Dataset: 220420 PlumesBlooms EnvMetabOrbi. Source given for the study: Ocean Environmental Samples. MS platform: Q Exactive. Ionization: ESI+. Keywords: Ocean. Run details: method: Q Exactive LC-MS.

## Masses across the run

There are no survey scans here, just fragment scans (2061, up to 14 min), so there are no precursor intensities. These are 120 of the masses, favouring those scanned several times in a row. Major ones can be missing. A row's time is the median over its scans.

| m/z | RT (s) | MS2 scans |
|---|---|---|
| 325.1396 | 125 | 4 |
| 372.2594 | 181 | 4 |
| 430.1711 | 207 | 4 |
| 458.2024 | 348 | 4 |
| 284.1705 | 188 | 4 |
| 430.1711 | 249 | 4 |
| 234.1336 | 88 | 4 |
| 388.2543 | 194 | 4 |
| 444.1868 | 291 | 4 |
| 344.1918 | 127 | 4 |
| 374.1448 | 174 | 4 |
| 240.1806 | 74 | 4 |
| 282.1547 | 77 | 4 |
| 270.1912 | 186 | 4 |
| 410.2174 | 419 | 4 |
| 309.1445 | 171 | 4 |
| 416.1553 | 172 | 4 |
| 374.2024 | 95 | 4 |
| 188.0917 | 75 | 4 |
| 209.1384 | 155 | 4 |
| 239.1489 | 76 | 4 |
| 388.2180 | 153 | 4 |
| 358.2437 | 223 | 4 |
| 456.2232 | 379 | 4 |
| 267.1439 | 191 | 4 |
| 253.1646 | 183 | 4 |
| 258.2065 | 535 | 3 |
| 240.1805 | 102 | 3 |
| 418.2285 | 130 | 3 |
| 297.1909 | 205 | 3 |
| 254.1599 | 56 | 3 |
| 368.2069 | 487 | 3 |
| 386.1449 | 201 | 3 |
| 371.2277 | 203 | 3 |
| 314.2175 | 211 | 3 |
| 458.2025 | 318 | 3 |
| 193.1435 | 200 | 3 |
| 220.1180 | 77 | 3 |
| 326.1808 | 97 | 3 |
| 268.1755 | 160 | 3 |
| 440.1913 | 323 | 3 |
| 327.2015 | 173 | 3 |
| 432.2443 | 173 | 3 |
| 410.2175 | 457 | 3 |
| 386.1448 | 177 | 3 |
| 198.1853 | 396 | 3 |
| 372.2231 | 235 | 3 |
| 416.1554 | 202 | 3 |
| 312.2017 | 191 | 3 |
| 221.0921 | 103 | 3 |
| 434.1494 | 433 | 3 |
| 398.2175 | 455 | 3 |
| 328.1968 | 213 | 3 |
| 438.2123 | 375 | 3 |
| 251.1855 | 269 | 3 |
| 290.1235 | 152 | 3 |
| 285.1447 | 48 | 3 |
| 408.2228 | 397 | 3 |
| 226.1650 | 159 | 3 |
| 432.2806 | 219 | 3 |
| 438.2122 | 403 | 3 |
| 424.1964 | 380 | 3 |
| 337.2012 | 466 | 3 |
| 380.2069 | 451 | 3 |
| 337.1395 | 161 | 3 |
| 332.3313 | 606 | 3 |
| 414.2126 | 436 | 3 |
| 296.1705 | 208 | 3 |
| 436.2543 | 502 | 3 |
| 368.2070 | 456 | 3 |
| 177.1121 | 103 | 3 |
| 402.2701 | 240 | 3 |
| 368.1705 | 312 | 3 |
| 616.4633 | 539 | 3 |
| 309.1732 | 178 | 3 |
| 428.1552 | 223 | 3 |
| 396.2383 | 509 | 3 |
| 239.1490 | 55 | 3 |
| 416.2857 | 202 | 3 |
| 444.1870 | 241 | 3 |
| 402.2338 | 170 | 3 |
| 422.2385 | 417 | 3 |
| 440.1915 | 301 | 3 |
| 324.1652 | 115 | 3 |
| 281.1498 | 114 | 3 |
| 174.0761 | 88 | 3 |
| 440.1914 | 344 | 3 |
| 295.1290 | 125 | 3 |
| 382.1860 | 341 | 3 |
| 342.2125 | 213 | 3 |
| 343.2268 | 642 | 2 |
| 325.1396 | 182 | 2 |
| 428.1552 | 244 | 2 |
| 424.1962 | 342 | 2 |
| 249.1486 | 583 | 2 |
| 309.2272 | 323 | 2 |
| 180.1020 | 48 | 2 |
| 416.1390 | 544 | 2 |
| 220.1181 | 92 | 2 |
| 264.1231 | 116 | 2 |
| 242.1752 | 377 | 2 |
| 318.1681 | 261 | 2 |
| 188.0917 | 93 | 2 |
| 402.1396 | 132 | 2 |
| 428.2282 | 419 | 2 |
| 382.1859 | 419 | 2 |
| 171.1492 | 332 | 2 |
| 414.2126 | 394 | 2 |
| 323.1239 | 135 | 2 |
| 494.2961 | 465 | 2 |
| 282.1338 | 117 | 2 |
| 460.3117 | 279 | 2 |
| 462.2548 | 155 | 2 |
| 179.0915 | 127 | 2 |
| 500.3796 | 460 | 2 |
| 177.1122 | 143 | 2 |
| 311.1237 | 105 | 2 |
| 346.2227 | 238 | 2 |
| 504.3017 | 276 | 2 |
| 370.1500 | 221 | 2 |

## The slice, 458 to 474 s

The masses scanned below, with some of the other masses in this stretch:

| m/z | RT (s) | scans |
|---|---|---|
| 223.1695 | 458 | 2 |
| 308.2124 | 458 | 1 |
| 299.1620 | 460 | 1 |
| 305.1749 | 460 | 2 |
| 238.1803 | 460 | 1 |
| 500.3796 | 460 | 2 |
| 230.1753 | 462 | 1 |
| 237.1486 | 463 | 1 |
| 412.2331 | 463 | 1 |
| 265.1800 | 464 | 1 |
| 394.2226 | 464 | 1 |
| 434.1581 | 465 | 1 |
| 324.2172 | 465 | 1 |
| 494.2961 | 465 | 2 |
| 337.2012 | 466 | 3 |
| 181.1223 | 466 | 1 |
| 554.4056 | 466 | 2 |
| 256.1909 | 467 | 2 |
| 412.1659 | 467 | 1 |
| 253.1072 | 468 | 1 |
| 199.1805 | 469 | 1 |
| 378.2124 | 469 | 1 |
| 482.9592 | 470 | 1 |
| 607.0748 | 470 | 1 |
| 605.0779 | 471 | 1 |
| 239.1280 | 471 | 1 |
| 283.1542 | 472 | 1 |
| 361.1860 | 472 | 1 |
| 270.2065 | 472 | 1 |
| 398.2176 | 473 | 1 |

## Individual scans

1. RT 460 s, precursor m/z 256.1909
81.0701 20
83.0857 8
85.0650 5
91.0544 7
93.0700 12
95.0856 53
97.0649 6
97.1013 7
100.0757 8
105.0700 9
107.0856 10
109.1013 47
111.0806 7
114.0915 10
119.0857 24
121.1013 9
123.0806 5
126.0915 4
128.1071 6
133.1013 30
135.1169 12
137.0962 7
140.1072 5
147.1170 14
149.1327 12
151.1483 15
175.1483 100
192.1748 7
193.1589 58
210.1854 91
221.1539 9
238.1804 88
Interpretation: The ion is C14H26NO3+.

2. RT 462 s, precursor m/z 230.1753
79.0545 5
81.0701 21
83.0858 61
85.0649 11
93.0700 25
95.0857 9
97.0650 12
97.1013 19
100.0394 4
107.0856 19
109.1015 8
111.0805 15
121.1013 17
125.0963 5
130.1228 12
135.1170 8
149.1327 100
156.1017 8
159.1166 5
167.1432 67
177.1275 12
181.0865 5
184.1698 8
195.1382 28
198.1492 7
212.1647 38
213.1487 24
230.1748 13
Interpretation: Fragments: 212.1647 C12H22NO2+, 195.1382 C12H19O2+, 167.1432 C11H19O+, 149.1327 C11H17+, 93.0700 C7H9+, 83.0858 C6H11+. The ion is C12H24NO3+.

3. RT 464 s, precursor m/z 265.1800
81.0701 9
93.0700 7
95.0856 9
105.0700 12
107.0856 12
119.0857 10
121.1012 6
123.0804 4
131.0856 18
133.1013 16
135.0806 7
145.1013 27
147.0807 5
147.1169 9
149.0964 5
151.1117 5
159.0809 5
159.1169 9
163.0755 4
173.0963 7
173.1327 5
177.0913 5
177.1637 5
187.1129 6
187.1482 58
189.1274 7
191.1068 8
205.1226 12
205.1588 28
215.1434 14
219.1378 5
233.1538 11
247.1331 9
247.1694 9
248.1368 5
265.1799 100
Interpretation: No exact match. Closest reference: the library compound, COC(=O)C1=CC(O)C23OOC1CC2(C)CCC3C(C)C ([M+H-2H2O]+ 261.1485), shifted by +4.0313 (+H4). That gives C16H25O3+. The scaffold is a hypothesis.

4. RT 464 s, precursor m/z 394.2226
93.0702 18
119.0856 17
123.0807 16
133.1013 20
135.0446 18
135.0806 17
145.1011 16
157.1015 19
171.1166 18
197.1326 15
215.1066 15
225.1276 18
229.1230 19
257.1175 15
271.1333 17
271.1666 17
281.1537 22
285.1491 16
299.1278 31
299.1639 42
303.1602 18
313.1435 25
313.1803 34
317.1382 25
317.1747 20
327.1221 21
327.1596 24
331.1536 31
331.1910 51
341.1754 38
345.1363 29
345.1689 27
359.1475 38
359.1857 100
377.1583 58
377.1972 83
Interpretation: C21H32NO6+; most likely C21H28O6 as [M+NH4]+. No structure assigned.

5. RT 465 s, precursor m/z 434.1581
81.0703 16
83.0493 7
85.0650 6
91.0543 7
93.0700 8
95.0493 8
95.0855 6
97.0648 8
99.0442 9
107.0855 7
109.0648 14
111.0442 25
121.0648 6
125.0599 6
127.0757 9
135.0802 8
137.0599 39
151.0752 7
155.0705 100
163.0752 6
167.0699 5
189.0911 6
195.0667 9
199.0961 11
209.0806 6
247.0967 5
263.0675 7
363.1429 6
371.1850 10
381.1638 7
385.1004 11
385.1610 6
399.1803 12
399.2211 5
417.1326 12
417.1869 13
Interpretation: C19H29ClNO8+; most likely C19H25ClO8 as [M+NH4]+. No structure assigned.

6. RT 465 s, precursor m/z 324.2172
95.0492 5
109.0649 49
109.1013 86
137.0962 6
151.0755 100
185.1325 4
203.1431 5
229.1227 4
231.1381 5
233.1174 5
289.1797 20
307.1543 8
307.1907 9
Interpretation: Peaks explained: 307.1907 C18H27O4+, 289.1797 C18H25O3+, 151.0755 C9H11O2+, 137.0962 C9H13O+, 109.1013 C8H13+, 109.0649 C7H9O+. The ion is C18H30NO4+.

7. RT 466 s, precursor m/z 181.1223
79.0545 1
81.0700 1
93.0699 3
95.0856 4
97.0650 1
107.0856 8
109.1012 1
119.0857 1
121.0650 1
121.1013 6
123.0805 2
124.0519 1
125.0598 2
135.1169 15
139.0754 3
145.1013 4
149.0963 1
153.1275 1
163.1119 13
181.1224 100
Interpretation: Neutral formula C11H16O2 ([M+H]+); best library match Dihydroactinidiolide, SMILES CC1(C)CCCC2(C)OC(=O)C=C12. A positional isomer or stereoisomer could give the same spectrum. (Benzofurans)

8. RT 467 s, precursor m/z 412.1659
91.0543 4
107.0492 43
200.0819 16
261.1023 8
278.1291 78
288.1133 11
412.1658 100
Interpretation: Neutral formula C25H21N3O3 ([M+H]+); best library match Coelenteramide, SMILES O=C(Cc1ccc(O)cc1)Nc1ncc(-c2ccc(O)cc2)nc1Cc1ccccc1. Regioisomers cannot be ruled out by MS2. Class: Benzenoids / Benzene and substituted derivatives.

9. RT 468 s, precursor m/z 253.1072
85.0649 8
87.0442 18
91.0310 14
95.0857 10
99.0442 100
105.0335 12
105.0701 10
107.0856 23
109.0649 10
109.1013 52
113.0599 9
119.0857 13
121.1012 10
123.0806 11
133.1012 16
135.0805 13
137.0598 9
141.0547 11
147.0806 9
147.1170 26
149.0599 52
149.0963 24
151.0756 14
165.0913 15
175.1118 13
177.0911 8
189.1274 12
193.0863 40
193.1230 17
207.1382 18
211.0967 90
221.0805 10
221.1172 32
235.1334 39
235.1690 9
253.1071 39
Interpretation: Fragments: 211.0967 C11H15O4+, 99.0442 C5H7O2+. The ion is C13H17O5+.

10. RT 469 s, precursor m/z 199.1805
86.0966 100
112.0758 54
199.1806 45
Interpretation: Fragments: 112.0758 C6H10NO+, 86.0966 C5H12N+. C11H23N2O+; most likely C11H22N2O as [M+H]+. No structure assigned.

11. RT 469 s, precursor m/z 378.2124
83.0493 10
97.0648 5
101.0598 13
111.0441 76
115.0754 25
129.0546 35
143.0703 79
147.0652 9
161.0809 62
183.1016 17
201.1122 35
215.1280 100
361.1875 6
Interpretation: Assigned product ions: 215.1280 C11H19O4+, 143.0703 C7H11O3+. C17H32NO8+; most likely C17H28O8 as [M+NH4]+. No structure assigned. Class: Carboxylic acids and derivatives.
Chance of each structure for C17H28O8 [M+NH4]+: COC(=O)CCCCC(=O)OCCCCOC(=O)CCCCC(=O)O (in silico): 0.07; O=C(O)CCCCCC(=O)OCCCCOC(=O)CCCCC(=O)O (in silico): 0.04; none of these: 0.89

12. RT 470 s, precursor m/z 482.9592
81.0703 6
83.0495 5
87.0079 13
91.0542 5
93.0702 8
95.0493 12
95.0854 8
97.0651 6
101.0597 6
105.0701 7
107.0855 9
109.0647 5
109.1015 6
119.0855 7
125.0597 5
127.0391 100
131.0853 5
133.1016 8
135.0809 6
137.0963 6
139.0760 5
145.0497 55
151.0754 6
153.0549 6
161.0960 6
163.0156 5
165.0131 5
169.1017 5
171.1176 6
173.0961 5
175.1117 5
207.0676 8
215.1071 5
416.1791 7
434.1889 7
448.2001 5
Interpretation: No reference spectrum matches. Formula: undetermined. Fragments with one fitting formula: 145.0497 C6H9O4+, 127.0391 C6H7O3+, 107.0855 C8H11+, 95.0493 C6H7O+, 87.0079 C3H3O3+.

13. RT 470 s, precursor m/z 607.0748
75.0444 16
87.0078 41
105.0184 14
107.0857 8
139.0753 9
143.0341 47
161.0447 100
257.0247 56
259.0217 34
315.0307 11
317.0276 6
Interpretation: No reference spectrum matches. Formula: undetermined. Fragments with one fitting formula: 161.0447 C6H9O5+, 143.0341 C6H7O4+, 105.0184 C3H5O4+, 87.0078 C3H3O3+, 75.0444 C3H7O2+.

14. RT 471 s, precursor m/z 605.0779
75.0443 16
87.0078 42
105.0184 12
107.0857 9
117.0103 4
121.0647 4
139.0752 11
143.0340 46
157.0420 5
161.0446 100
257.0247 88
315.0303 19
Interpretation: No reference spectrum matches. Tentative formulas, best first: C18H27N2O17P2+ 0.80. The first would be C18H26N2O17P2 as [M+H]+. Fragments with one fitting formula: 161.0446 C6H9O5+, 143.0340 C6H7O4+, 105.0184 C3H5O4+, 87.0078 C3H3O3+, 75.0443 C3H7O2+.

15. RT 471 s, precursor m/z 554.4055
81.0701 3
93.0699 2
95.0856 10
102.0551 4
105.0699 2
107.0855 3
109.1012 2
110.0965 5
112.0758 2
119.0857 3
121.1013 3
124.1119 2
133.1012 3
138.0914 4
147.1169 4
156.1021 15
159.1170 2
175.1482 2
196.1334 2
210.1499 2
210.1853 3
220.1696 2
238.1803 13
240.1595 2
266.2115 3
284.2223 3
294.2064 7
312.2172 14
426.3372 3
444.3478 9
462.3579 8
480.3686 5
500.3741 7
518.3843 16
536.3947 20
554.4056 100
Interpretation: Fragment formulas: 536.3947 C31H54NO6+, 518.3843 C31H52NO5+, 312.2172 C17H30NO4+, 238.1803 C14H24NO2+, 156.1021 C8H14NO2+, 95.0856 C7H11+. The ion is C31H56NO7+.

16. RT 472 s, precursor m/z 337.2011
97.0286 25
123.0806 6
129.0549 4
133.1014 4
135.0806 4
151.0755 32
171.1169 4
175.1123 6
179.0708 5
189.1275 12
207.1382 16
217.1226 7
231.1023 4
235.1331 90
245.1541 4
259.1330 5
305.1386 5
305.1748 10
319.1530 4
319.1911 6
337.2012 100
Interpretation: Assigned product ions: 235.1331 C14H19O3+, 151.0755 C9H11O2+. C19H29O5+; most likely C19H28O5 as [M+H]+. No structure assigned.

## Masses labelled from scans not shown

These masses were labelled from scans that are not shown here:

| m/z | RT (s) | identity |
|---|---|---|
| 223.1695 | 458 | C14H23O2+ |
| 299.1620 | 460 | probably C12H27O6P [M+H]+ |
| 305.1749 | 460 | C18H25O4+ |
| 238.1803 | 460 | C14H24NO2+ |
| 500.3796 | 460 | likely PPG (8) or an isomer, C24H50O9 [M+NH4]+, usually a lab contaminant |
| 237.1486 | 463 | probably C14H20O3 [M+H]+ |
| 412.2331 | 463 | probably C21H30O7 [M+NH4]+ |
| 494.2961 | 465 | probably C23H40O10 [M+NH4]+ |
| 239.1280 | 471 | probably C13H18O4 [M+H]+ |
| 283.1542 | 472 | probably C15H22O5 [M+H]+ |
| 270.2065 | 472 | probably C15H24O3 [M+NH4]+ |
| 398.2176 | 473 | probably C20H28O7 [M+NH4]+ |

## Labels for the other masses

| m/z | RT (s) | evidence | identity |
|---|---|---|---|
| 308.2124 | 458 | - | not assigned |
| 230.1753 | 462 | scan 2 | C12H24NO3+ |
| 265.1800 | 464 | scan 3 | C16H25O3+ |
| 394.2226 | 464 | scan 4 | probably C21H28O6 [M+NH4]+ |
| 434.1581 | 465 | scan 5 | probably C19H25ClO8 [M+NH4]+ |
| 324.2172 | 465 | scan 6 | C18H30NO4+ |
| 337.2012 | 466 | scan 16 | probably C19H28O5 [M+H]+ |
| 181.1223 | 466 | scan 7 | putatively Dihydroactinidiolide, C11H16O2 [M+H]+ |
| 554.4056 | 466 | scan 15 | C31H56NO7+ |
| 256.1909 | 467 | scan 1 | C14H26NO3+ |
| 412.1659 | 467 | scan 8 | putatively Coelenteramide, C25H21N3O3 [M+H]+ |
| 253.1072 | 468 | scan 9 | C13H17O5+ |
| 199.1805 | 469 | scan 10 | probably C11H22N2O [M+H]+ |
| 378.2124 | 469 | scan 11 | probably C17H28O8 [M+NH4]+ |
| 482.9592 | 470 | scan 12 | not assigned |
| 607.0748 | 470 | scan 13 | not assigned |
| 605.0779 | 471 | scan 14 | not assigned |
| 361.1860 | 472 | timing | probably [M+H]+ of the molecule that gives 378.2124 (C17H28O8) |

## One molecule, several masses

- At 469 s, 2 masses probably come from one molecule, C17H28O8: 378.2124 [M+NH4]+ and 361.1860 [M+H]+.